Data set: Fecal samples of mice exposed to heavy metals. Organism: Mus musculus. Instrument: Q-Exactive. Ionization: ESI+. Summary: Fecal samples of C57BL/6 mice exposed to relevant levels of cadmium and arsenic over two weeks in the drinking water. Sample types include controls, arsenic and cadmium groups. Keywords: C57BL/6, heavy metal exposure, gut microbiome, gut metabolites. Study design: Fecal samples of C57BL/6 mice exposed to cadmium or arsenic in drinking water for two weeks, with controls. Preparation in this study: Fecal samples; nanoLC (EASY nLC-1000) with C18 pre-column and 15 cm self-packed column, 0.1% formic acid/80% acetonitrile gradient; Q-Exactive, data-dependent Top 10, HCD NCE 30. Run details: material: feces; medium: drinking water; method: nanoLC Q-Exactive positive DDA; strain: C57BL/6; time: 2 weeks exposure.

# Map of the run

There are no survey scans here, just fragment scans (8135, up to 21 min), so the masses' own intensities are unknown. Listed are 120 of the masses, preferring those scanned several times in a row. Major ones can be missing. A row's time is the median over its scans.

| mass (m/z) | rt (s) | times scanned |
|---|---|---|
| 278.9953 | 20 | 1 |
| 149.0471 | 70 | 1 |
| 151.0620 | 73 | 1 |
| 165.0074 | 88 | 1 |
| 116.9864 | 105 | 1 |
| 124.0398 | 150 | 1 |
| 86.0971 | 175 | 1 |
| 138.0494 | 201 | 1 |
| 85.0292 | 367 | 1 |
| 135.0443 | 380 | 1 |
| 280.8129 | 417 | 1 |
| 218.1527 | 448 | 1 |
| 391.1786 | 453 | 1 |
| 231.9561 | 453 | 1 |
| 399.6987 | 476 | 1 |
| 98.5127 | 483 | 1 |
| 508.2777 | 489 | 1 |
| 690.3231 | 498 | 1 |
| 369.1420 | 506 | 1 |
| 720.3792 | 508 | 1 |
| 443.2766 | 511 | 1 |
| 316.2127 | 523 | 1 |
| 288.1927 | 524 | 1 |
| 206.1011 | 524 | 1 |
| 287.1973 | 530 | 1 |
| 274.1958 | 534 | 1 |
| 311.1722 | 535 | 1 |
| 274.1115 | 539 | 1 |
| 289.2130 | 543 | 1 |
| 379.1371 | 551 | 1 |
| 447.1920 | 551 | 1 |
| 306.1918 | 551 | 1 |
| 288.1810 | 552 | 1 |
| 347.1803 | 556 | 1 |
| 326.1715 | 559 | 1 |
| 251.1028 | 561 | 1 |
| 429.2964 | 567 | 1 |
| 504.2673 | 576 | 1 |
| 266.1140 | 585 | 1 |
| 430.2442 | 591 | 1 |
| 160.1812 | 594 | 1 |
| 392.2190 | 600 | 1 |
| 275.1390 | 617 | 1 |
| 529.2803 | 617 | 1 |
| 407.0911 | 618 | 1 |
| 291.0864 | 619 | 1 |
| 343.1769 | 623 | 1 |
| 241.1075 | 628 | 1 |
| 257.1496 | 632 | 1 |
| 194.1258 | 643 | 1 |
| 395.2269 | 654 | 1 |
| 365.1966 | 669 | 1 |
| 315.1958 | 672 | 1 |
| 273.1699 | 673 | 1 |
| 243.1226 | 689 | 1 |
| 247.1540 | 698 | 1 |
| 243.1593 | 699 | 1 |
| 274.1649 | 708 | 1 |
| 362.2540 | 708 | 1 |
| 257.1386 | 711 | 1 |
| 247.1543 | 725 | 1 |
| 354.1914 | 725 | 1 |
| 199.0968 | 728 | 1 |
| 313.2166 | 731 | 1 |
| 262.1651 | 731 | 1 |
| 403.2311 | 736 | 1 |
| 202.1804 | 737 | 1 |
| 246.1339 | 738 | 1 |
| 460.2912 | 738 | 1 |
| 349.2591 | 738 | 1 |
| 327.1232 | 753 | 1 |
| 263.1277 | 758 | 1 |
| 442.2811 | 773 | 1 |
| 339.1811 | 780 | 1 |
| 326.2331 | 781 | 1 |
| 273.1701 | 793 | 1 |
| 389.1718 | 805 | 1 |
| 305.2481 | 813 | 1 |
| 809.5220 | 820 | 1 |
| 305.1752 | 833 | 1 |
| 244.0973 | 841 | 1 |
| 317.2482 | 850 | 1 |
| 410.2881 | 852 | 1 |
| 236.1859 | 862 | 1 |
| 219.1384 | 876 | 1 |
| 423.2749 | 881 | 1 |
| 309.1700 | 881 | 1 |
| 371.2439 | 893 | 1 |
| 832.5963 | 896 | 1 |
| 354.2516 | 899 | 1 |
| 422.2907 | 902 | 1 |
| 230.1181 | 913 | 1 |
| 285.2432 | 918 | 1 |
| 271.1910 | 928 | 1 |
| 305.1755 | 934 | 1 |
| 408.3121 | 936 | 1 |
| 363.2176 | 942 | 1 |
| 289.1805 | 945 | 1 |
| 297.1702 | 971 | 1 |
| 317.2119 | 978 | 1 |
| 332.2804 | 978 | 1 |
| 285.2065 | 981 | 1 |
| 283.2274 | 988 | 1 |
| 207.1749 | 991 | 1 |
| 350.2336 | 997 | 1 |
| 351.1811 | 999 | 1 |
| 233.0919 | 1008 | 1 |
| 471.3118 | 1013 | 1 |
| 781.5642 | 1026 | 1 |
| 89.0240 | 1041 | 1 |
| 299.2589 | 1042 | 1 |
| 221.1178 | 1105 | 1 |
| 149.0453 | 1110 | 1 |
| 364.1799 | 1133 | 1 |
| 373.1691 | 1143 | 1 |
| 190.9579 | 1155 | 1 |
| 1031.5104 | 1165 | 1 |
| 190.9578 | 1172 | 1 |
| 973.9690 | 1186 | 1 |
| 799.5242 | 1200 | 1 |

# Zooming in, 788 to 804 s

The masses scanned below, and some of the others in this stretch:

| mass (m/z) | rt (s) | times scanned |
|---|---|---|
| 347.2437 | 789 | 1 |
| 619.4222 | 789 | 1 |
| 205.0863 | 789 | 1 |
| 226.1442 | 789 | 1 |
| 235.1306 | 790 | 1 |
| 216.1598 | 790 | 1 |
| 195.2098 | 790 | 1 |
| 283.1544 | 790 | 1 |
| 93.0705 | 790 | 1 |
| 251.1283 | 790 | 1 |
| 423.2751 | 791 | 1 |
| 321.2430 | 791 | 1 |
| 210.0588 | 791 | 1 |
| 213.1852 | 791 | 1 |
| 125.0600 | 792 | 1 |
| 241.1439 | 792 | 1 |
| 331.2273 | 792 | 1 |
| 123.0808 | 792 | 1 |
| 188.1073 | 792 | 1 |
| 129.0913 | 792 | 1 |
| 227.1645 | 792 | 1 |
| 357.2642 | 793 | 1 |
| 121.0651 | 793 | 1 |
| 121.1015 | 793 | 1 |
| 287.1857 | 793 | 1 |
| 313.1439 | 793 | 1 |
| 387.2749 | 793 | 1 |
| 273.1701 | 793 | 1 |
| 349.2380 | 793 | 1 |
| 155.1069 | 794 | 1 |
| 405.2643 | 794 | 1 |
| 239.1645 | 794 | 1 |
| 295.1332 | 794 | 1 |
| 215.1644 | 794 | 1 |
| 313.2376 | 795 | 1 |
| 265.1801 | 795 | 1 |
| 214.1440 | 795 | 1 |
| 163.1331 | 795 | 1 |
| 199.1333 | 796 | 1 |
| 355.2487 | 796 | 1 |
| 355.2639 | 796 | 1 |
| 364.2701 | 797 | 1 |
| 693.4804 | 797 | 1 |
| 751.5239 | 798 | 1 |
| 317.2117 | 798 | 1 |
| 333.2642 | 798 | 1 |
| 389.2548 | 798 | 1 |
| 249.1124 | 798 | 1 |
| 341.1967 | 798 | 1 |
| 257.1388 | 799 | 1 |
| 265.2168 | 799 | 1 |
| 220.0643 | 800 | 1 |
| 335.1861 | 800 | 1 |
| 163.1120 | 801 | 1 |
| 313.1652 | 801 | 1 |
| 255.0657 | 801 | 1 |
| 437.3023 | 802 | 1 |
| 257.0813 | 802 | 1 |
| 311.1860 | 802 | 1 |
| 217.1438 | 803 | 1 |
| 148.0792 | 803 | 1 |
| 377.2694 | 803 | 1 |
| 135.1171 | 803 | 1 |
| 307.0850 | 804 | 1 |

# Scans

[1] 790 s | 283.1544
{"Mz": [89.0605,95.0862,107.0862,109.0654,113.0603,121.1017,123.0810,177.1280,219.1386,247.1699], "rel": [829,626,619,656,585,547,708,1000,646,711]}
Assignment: Likely formula C15H22O5 ([M+H]+, ion C15H23O5+).
Assigned peaks:
- 219.1386 = C14H19O2+ (loss of CH2O2 + H2O)
- 177.1280 = C12H17O+
- 123.0810 = C8H11O+
- 121.1017 = C9H13+
- 113.0603 = C6H9O2+
- 109.0654 = C7H9O+
- 107.0862 = C8H11+
- 95.0862 = C7H11+
- 89.0605 = C4H9O2+
Possible structures for C15H22O5 [M+H]+ (probability):
- 0.07 artemisinin, CC1CCC2C(C)C(=O)OC3OC4(C)CCC1C32OO4
- 0.04 CC1C2(O)CC34CC(=O)OC3(CC(O)C4C)C1(C)CO2
- 0.04 CC1CCC2C(C)C(=O)OC3OC4CC1C32OC4(C)O
- 0.03 CCC12CCC3C(C)CCC4CC(=O)OC(O1)C43OO2
- 0.82 other

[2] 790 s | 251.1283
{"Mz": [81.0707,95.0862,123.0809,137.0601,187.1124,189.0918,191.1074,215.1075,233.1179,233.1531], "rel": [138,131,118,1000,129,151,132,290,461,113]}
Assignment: Composition C14H19O4+; not identified further.
Assigned peaks:
- 233.1179 = C14H17O3+ (loss of H2O)
- 215.1075 = C14H15O2+ (loss of 2 H2O)
- 191.1074 = C12H15O2+ (loss of C2H4O2)
- 189.0918 = C12H13O2+ (loss of C2H6O2)
- 187.1124 = C13H15O+ (loss of CH2O2 + H2O)
- 137.0601 = C8H9O2+
- 123.0809 = C8H11O+
- 95.0862 = C7H11+
- 81.0707 = C6H9+

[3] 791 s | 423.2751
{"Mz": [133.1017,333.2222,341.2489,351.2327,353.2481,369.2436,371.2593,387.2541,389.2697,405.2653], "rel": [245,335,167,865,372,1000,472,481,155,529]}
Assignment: Likely formula C24H38O6 ([M+H]+, ion C24H39O6+). Likely class: Steroids and steroid derivatives.
Assigned peaks:
- 405.2653 = C24H37O5+ (loss of H2O)
- 387.2541 = C24H35O4+ (loss of 2 H2O)
- 369.2436 = C24H33O3+ (loss of 3 H2O)
- 351.2327 = C24H31O2+
- 341.2489 = C23H33O2+
- 333.2222 = C24H29O+
- 133.1017 = C10H13+
Possible structures for C24H38O6 [M+H]+ (probability):
- 0.17 CC(CCC(=O)O)C1CCC2C3C(=O)C(O)C4CC(O)CCC4(C)C3CC(O)C12C
- 0.11 CC(CCC(=O)O)C1CCC2C3C(O)CC4CC(O)CCC4(C)C3C(=O)C(O)C12C
- 0.72 other

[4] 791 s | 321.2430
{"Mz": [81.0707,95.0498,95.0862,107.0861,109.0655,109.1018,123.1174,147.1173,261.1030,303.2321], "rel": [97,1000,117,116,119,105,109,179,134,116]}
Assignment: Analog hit: FA 18:3 methyl ester | [M+H]+ | delta +27.9949 | +CO. Likely C20H32O3, observed as [M+H]+. The formula is firmer than the structure.
Assigned peaks:
- 147.1173 = C11H15+
- 123.1174 = C9H15+
- 109.1018 = C8H13+
- 109.0655 = C7H9O+
- 107.0861 = C8H11+
- 95.0862 = C7H11+
- 95.0498 = C6H7O+
- 81.0707 = C6H9+

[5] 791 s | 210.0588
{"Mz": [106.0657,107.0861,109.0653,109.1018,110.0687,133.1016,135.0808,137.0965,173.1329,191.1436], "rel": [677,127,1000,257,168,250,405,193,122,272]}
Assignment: Ion formula probably C10H12NO2S+.
Assigned peaks:
- 135.0808 = C9H11O+ (loss of CHNOS)
- 109.0653 = C7H9O+
- 107.0861 = C8H11+
- 106.0657 = C7H8N+

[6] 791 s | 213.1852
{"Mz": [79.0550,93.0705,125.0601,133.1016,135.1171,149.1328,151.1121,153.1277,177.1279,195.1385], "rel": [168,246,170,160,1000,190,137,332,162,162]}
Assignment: Likely formula C13H24O2 ([M+H]+, ion C13H25O2+).
Assigned peaks:
- 153.1277 = C10H17O+ (loss of C3H8O)
- 151.1121 = C10H15O+
- 149.1328 = C11H17+
- 135.1171 = C10H15+
- 133.1016 = C10H13+
- 93.0705 = C7H9+
- 79.0550 = C6H7+

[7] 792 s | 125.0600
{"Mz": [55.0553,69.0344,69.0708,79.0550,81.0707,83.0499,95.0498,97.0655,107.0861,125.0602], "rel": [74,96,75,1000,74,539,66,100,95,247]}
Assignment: Composition C7H9O2+; not identified further.
Assigned peaks:
- 125.0602 = precursor
- 97.0655 = C6H9O+ (loss of CO)
- 95.0498 = C6H7O+ (loss of CH2O)
- 83.0499 = C5H7O+ (loss of C2H2O)
- 81.0707 = C6H9+ (loss of CO2)
- 79.0550 = C6H7+ (loss of CH2O2)
- 69.0708 = C5H9+ (loss of C2O2)
- 69.0344 = C4H5O+ (loss of C3H4O)
- 55.0553 = C4H7+ (loss of C3H2O2)

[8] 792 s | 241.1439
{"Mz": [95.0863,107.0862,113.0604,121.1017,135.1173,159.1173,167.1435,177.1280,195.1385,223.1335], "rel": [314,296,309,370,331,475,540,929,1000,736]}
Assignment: Likely formula C13H20O4 ([M+H]+, ion C13H21O4+).
Assigned peaks:
- 223.1335 = C13H19O3+ (loss of H2O)
- 195.1385 = C12H19O2+ (loss of CH2O2)
- 177.1280 = C12H17O+ (loss of CH2O2 + H2O)
- 167.1435 = C11H19O+ (loss of C2H2O3)
- 159.1173 = C12H15+
- 135.1173 = C10H15+
- 121.1017 = C9H13+
- 113.0604 = C6H9O2+
- 107.0862 = C8H11+
- 95.0863 = C7H11+

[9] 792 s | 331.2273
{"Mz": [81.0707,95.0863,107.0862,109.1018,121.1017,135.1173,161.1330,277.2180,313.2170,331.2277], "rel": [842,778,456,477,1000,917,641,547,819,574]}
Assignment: Composition C21H31O3+; not identified further.
Assigned peaks:
- 331.2277 = precursor
- 313.2170 = C21H29O2+ (loss of H2O)
- 277.2180 = C18H29O2+ (loss of C3H2O)
- 161.1330 = C12H17+
- 135.1173 = C10H15+
- 121.1017 = C9H13+
- 109.1018 = C8H13+
- 107.0862 = C8H11+
- 95.0863 = C7H11+
- 81.0707 = C6H9+

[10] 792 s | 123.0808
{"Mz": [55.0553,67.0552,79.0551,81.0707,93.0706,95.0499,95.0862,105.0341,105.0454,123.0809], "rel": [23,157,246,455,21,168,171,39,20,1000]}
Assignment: Composition C8H11O+; not identified further.
Assigned peaks:
- 123.0809 = precursor
- 95.0862 = C7H11+ (loss of CO)
- 95.0499 = C6H7O+ (loss of C2H4)
- 93.0706 = C7H9+ (loss of CH2O)
- 81.0707 = C6H9+ (loss of C2H2O)
- 79.0551 = C6H7+ (loss of C2H4O)
- 67.0552 = C5H7+ (loss of C3H4O)
- 55.0553 = C4H7+ (loss of C4H4O)

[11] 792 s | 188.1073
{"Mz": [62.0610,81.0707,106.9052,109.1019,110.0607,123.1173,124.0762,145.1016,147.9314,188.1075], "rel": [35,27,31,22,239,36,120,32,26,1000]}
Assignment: Composition C12H14NO+; not identified further.
Assigned peaks:
- 188.1075 = precursor
- 145.1016 = C11H13+ (loss of HNCO)
- 124.0762 = C7H10NO+ (loss of C5H4)
- 110.0607 = C6H8NO+ (loss of C6H6)
- 81.0707 = C6H9+
- 62.0610 = C2H8NO+

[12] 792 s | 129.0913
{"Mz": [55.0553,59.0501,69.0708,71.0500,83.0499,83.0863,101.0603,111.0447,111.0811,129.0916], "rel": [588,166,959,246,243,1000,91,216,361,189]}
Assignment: Likely formula C7H12O2 ([M+H]+, ion C7H13O2+).
Assigned peaks:
- 129.0916 = precursor
- 111.0811 = C7H11O+ (loss of H2O)
- 101.0603 = C5H9O2+ (loss of C2H4)
- 83.0863 = C6H11+ (loss of CH2O2)
- 83.0499 = C5H7O+ (loss of C2H6O)
- 71.0500 = C4H7O+ (loss of C3H6O)
- 69.0708 = C5H9+ (loss of C2H4O2)
- 59.0501 = C3H7O+ (loss of C4H6O)
- 55.0553 = C4H7+ (loss of C3H6O2)

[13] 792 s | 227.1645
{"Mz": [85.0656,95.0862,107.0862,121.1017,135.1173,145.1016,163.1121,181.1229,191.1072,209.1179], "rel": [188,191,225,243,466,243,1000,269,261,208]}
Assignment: Likely formula C13H22O3 ([M+H]+, ion C13H23O3+).
Assigned peaks:
- 181.1229 = C11H17O2+ (loss of C2H6O)
- 163.1121 = C11H15O+
- 145.1016 = C11H13+
- 135.1173 = C10H15+ (loss of C3H8O3)
- 121.1017 = C9H13+
- 107.0862 = C8H11+
- 95.0862 = C7H11+
- 85.0656 = C5H9O+

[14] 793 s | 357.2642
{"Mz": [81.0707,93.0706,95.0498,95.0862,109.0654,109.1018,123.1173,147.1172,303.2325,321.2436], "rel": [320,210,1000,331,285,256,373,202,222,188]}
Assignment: Likely formula C20H36O5 ([M+H]+, ion C20H37O5+).
Assigned peaks:
- 321.2436 = C20H33O3+ (loss of 2 H2O)
- 303.2325 = C20H31O2+ (loss of 3 H2O)
- 147.1172 = C11H15+
- 123.1173 = C9H15+
- 109.1018 = C8H13+
- 109.0654 = C7H9O+
- 95.0862 = C7H11+
- 95.0498 = C6H7O+
- 93.0706 = C7H9+
- 81.0707 = C6H9+

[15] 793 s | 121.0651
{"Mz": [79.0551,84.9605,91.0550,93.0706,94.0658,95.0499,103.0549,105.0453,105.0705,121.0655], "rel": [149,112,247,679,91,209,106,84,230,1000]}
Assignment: Composition C8H9O+; not identified further. Likely class: Benzene and substituted derivatives.
Assigned peaks:
- 121.0655 = precursor
- 103.0549 = C8H7+ (loss of H2O)
- 95.0499 = C6H7O+ (loss of C2H2)
- 93.0706 = C7H9+ (loss of CO)
- 91.0550 = C7H7+ (loss of CH2O)
- 79.0551 = C6H7+ (loss of C2H2O)

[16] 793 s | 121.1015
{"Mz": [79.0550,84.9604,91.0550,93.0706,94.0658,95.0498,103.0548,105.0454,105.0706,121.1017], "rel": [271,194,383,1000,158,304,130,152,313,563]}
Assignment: Composition C9H13+; not identified further.
Assigned peaks:
- 121.1017 = precursor
- 105.0706 = C8H9+ (loss of CH4)
- 93.0706 = C7H9+ (loss of C2H4)
- 91.0550 = C7H7+ (loss of C2H6)
- 79.0550 = C6H7+ (loss of C3H6)
Possible structures for C9H14O [M+H-H2O]+ (probability):
- 0.06 2-methylocta-3,5,7-trien-2-ol, C=CC=CC=CC(C)(C)O
- 0.06 nona-3,5,7-trien-2-ol, CC=CC=CC=CC(C)O
- 0.04 2,6-dimethylhept-5-en-3-yn-2-ol, CC(C)=CC#CC(C)(C)O
- 0.84 other

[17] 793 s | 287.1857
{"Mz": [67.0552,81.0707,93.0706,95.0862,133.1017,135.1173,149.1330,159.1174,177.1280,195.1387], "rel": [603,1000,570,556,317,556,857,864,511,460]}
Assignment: Composition C15H27O5+; not identified further.
Assigned peaks:
- 195.1387 = C12H19O2+ (loss of C3H8O3)
- 177.1280 = C12H17O+
- 159.1174 = C12H15+
- 149.1330 = C11H17+
- 135.1173 = C10H15+
- 133.1017 = C10H13+
- 95.0862 = C7H11+
- 93.0706 = C7H9+
- 81.0707 = C6H9+
- 67.0552 = C5H7+

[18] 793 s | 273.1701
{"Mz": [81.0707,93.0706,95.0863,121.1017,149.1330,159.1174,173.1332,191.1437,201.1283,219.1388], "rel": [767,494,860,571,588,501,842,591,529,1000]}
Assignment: Likely formula C14H24O5 ([M+H]+, ion C14H25O5+).
Assigned peaks:
- 219.1388 = C14H19O2+ (loss of 3 H2O)
- 201.1283 = C14H17O+
- 191.1437 = C13H19O+
- 173.1332 = C13H17+
- 159.1174 = C12H15+
- 149.1330 = C11H17+
- 121.1017 = C9H13+
- 95.0863 = C7H11+
- 93.0706 = C7H9+
- 81.0707 = C6H9+

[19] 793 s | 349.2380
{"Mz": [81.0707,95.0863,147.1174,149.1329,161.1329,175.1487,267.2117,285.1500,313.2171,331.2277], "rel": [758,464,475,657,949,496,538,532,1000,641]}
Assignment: Composition C21H33O4+; not identified further.
Assigned peaks:
- 331.2277 = C21H31O3+ (loss of H2O)
- 313.2171 = C21H29O2+ (loss of 2 H2O)
- 267.2117 = C20H27+
- 175.1487 = C13H19+
- 161.1329 = C12H17+
- 149.1329 = C11H17+
- 147.1174 = C11H15+
- 95.0863 = C7H11+
- 81.0707 = C6H9+

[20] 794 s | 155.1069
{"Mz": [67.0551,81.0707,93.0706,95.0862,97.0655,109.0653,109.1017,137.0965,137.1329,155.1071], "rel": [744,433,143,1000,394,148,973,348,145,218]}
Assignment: Composition C9H15O2+; not identified further.
Assigned peaks:
- 155.1071 = precursor
- 137.0965 = C9H13O+ (loss of H2O)
- 109.1017 = C8H13+ (loss of CH2O2)
- 109.0653 = C7H9O+ (loss of C2H6O)
- 97.0655 = C6H9O+ (loss of C3H6O)
- 95.0862 = C7H11+ (loss of C2H4O2)
- 93.0706 = C7H9+ (loss of C2H6O2)
- 81.0707 = C6H9+ (loss of C3H6O2)
- 67.0551 = C5H7+ (loss of C4H8O2)

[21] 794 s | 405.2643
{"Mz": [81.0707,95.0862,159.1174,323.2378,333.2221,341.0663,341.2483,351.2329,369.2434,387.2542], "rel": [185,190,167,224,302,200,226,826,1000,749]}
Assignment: Level 3: related to the [M+H]+ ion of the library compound, CC(CCC(=O)O)C1CCC2C3C(=O)C(O)C4CC(O)CCC4(C)C3CCC12C, with -H2 (-2.0157 Da). That gives C24H36O5 ([M+H]+). The formula is firmer than the structure.
Assigned peaks:
- 387.2542 = C24H35O4+ (loss of H2O)
- 369.2434 = C24H33O3+ (loss of 2 H2O)
- 351.2329 = C24H31O2+ (loss of 3 H2O)
- 341.2483 = C23H33O2+ (loss of CH2O2 + H2O)
- 333.2221 = C24H29O+
- 323.2378 = C23H31O+
- 159.1174 = C12H15+
- 95.0862 = C7H11+
- 81.0707 = C6H9+

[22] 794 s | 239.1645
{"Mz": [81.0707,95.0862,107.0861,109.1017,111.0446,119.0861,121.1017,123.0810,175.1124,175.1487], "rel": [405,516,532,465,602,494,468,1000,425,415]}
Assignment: Composition C14H23O3+; not identified further.
Assigned peaks:
- 175.1487 = C13H19+ (loss of CH2O2 + H2O)
- 175.1124 = C12H15O+
- 123.0810 = C8H11O+
- 121.1017 = C9H13+
- 119.0861 = C9H11+
- 111.0446 = C6H7O2+
- 109.1017 = C8H13+
- 107.0861 = C8H11+
- 95.0862 = C7H11+
- 81.0707 = C6H9+

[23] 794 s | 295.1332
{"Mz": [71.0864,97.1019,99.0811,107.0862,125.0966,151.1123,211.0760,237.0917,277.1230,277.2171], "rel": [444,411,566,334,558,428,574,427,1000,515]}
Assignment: Ion formula probably C19H19O3+.
Assigned peaks:
- 277.1230 = C19H17O2+ (loss of H2O)
- 237.0917 = C16H13O2+ (loss of C3H6O)
- 211.0760 = C14H11O2+ (loss of C5H8O)
- 125.0966 = C8H13O+
- 107.0862 = C8H11+
- 99.0811 = C6H11O+
- 97.1019 = C7H13+
- 71.0864 = C5H11+

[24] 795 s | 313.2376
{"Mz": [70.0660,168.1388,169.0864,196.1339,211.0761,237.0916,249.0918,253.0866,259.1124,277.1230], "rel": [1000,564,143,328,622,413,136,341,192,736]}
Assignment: Fragments with one fitting formula: 70.0660 C4H8N+. Possible markers: 70.0660 (proline immonium).

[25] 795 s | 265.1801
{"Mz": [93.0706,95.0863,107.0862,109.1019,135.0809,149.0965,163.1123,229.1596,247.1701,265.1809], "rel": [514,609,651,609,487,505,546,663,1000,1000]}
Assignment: Composition C16H25O3+; not identified further.
Assigned peaks:
- 265.1809 = precursor
- 247.1701 = C16H23O2+ (loss of H2O)
- 229.1596 = C16H21O+ (loss of 2 H2O)
- 163.1123 = C11H15O+
- 149.0965 = C10H13O+
- 135.0809 = C9H11O+
- 109.1019 = C8H13+
- 107.0862 = C8H11+
- 95.0863 = C7H11+
- 93.0706 = C7H9+

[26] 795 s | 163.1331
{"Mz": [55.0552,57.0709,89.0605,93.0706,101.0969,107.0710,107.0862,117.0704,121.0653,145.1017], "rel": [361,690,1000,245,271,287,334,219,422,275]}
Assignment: Likely formula C8H18O3 ([M+H]+, ion C8H19O3+).
Assigned peaks:
- 107.0710 = C4H11O3+ (loss of C4H8)
- 101.0969 = C6H13O+ (loss of C2H6O2)
- 93.0706 = C7H9+
- 89.0605 = C4H9O2+ (loss of C4H10O)
- 57.0709 = C4H9+
- 55.0552 = C4H7+
Possible structures for C8H18O3 [M+H]+ (probability):
- 0.12 CC(O)CCOCCC(C)O
- 0.88 other

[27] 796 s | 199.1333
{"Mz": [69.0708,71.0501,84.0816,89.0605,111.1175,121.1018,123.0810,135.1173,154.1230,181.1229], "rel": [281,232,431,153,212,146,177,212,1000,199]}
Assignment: Precursor loses H2O to 181.1229, CH2O2 + H2O to 135.1173. Fragments with one fitting formula: 135.1173 C10H15+, 123.0810 C8H11O+, 121.1018 C9H13+, 111.1175 C8H15+, 89.0605 C4H9O2+, 71.0501 C4H7O+, 69.0708 C5H9+. Possible markers: 89.0605 (polyethylene glycol unit).

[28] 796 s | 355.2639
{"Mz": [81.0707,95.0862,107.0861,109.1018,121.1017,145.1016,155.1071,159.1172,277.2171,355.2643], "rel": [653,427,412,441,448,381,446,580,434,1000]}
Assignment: Ion formula probably C24H35O2+.
Assigned peaks:
- 355.2643 = precursor
- 277.2171 = C18H29O2+ (loss of C6H6)
- 159.1172 = C12H15+
- 155.1071 = C9H15O2+
- 145.1016 = C11H13+
- 121.1017 = C9H13+
- 109.1018 = C8H13+
- 107.0861 = C8H11+
- 95.0862 = C7H11+
- 81.0707 = C6H9+

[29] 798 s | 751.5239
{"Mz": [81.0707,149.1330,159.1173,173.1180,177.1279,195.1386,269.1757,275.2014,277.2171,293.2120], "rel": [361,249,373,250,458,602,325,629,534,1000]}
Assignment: Fragments with one fitting formula: 159.1173 C12H15+, 149.1330 C11H17+, 81.0707 C6H9+. Ranked ion formulas (unconfirmed): C39H75O13+ 0.18; C38H76N2O10P+ 0.10.

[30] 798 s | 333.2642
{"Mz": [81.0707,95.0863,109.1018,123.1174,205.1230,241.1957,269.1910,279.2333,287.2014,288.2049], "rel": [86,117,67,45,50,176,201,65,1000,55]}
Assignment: Likely formula C18H36O5 ([M+H]+, ion C18H37O5+). Some main peaks are unassigned, so the spectrum may be mixed.

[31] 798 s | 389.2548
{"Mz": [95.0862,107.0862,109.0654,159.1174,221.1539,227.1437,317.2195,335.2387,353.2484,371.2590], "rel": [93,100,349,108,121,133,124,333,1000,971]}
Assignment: Ion formula probably C20H37O7+. This ion alone may not settle the call. Some main peaks are unassigned, so the spectrum may be mixed.

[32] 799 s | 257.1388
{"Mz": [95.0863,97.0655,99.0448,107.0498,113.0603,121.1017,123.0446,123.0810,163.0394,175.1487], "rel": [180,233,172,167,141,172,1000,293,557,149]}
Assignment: Ion formula probably C13H21O5+.
Assigned peaks:
- 123.0810 = C8H11O+
- 123.0446 = C7H7O2+
- 121.1017 = C9H13+
- 113.0603 = C6H9O2+
- 107.0498 = C7H7O+
- 99.0448 = C5H7O2+
- 97.0655 = C6H9O+
- 95.0863 = C7H11+

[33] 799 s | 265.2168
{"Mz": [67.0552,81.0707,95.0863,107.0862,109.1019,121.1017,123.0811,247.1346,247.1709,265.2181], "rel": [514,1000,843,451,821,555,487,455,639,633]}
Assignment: Composition C17H29O2+; not identified further.
Assigned peaks:
- 265.2181 = precursor
- 123.0811 = C8H11O+
- 121.1017 = C9H13+
- 109.1019 = C8H13+
- 107.0862 = C8H11+
- 95.0863 = C7H11+
- 81.0707 = C6H9+
- 67.0552 = C5H7+

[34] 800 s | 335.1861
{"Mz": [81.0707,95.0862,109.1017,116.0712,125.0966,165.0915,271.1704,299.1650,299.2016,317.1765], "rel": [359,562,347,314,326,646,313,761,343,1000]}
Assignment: Precursor loses H2O to 317.1765, 2 H2O to 299.1650, CH2O2 + H2O to 271.1704. Fragments with one fitting formula: 116.0712 C5H10NO2+, 109.1017 C8H13+, 95.0862 C7H11+, 81.0707 C6H9+.

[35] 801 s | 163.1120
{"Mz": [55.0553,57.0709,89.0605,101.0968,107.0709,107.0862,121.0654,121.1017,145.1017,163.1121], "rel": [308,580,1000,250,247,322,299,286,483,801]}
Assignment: Composition C11H15O+; not identified further.
Assigned peaks:
- 163.1121 = precursor
- 145.1017 = C11H13+ (loss of H2O)
- 121.1017 = C9H13+ (loss of C2H2O)
- 121.0654 = C8H9O+ (loss of C3H6)
- 107.0862 = C8H11+ (loss of C3H4O)
- 57.0709 = C4H9+
- 55.0553 = C4H7+

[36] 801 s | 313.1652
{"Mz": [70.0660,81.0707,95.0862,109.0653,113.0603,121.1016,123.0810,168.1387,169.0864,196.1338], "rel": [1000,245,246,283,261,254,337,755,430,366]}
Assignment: Fragments with one fitting formula: 123.0810 C8H11O+, 121.1016 C9H13+, 113.0603 C6H9O2+, 109.0653 C7H9O+, 95.0862 C7H11+, 81.0707 C6H9+, 70.0660 C4H8N+. Possible markers: 70.0660 (proline immonium).

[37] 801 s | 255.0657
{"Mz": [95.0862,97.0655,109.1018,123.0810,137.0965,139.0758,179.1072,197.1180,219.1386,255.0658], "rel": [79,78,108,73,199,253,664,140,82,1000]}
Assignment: Ion formula probably C15H11O4+. This ion alone may not settle the call.

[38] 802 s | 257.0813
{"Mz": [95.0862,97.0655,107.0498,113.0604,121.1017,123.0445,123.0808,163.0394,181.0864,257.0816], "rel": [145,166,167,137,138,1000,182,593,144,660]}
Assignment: [M+H]+ of C15H12O4; a weak lead is Dihydrodaidzein, O=C1c2ccc(O)cc2OCC1c1ccc(O)cc1 or something close to it.
Assigned peaks:
- 257.0816 = precursor
- 163.0394 = C9H7O3+ (loss of C6H6O)
- 123.0445 = C7H7O2+
- 107.0498 = C7H7O+
Possible structures for C15H12O4 [M+H]+ (probability):
- 0.42 Dihydrodaidzein, O=C1c2ccc(O)cc2OCC1c1ccc(O)cc1
- 0.04 5-hydroxy-3-(4-hydroxyphenyl)-2,3-dihydrochromen-4-one, O=C1c2c(O)cccc2OCC1c1ccc(O)cc1
- 0.04 Demethyl medicarpin, Oc1ccc2c(c1)OC1c3ccc(O)cc3OCC21
- 0.50 other

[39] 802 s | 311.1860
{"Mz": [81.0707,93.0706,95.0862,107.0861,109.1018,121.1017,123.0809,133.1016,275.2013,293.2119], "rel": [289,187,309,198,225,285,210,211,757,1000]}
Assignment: Ion formula probably C17H27O5+.
Assigned peaks:
- 133.1016 = C10H13+
- 123.0809 = C8H11O+
- 121.1017 = C9H13+
- 109.1018 = C8H13+
- 107.0861 = C8H11+
- 95.0862 = C7H11+
- 93.0706 = C7H9+
- 81.0707 = C6H9+

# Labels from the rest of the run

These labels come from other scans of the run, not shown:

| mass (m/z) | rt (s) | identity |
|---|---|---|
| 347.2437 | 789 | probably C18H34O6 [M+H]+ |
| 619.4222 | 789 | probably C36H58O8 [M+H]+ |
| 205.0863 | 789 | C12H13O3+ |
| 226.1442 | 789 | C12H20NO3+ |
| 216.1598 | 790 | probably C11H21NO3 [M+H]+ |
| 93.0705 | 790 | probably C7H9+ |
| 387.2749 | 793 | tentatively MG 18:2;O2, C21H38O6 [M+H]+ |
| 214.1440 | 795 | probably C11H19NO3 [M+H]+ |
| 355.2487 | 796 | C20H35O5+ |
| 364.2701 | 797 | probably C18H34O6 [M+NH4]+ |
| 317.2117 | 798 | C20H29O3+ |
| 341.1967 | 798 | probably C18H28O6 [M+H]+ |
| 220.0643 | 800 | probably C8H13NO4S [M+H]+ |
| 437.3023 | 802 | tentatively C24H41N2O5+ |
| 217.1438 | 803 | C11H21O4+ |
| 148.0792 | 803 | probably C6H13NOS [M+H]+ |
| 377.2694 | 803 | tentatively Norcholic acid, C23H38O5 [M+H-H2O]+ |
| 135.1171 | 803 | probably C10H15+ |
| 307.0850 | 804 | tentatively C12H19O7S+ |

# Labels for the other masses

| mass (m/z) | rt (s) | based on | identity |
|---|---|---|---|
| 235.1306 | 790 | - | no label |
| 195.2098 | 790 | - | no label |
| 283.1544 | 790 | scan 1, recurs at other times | probably C15H22O5 [M+H]+ (perhaps background, or a peak's tail) |
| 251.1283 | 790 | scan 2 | C14H19O4+, in a PEG-type series, so probably a contaminant |
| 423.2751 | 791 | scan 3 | probably C24H38O6 [M+H]+ |
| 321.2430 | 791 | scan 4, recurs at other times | probably C20H32O3 [M+H]+ (perhaps background, or a peak's tail) |
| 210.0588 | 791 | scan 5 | tentatively C10H12NO2S+ |
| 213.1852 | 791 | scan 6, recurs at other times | probably C13H24O2 [M+H]+ (perhaps background, or a peak's tail) |
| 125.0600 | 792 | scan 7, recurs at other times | C7H9O2+ (perhaps background, or a peak's tail) |
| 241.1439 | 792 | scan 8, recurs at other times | probably C13H20O4 [M+H]+ (perhaps background, or a peak's tail) |
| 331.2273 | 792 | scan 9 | C21H31O3+ |
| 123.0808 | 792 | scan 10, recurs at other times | C8H11O+ (perhaps background, or a peak's tail) |
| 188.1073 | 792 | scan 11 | C12H14NO+ |
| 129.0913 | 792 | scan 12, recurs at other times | probably C7H12O2 [M+H]+ (perhaps background, or a peak's tail) |
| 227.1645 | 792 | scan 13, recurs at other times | probably C13H22O3 [M+H]+ (perhaps background, or a peak's tail) |
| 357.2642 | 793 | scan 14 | probably C20H36O5 [M+H]+ |
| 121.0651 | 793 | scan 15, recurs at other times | C8H9O+ (perhaps background, or a peak's tail) |
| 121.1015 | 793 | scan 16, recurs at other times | C9H13+ (perhaps background, or a peak's tail) |
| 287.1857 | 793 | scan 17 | C15H27O5+ |
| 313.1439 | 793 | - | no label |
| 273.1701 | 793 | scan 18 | probably C14H24O5 [M+H]+ |
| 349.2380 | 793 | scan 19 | C21H33O4+ |
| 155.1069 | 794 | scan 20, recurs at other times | C9H15O2+ (perhaps background, or a peak's tail) |
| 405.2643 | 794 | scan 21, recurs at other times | probably C24H36O5 [M+H]+ (perhaps background, or a peak's tail) |
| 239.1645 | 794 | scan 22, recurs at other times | C14H23O3+ (perhaps background, or a peak's tail) |
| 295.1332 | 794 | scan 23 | tentatively C19H19O3+ |
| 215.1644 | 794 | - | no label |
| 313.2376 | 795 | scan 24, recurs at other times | no label (perhaps background, or a peak's tail) |
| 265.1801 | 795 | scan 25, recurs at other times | C16H25O3+ (perhaps background, or a peak's tail) |
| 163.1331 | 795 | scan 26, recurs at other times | probably C8H18O3 [M+H]+ (perhaps background, or a peak's tail) |
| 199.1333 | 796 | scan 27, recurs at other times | no label (perhaps background, or a peak's tail) |
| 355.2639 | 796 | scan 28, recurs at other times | tentatively C24H35O2+ (perhaps background, or a peak's tail) |
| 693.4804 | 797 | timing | probably [2M+H]+ of the molecule that gives 364.2701 (C18H34O6) |
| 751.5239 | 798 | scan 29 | no label |
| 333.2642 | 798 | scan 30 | probably C18H36O5 [M+H]+ (the spectrum may be mixed) |
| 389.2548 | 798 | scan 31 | tentatively C20H37O7+ (the spectrum may be mixed) |
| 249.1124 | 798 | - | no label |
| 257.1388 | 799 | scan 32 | tentatively C13H21O5+ |
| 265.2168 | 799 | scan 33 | C17H29O2+ |
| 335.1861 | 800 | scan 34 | no label |
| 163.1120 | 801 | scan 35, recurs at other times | C11H15O+ (perhaps background, or a peak's tail) |
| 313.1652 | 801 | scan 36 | no label |
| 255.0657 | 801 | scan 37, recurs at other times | tentatively C15H11O4+ (perhaps background, or a peak's tail) |
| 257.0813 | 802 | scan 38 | tentatively Dihydrodaidzein or an isomer, C15H12O4 [M+H]+ |
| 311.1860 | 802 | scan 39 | tentatively C17H27O5+ |

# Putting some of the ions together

- At 797 s, 2 masses probably come from one molecule, C18H34O6: 364.2701 [M+NH4]+ and 693.4804 [2M+H]+.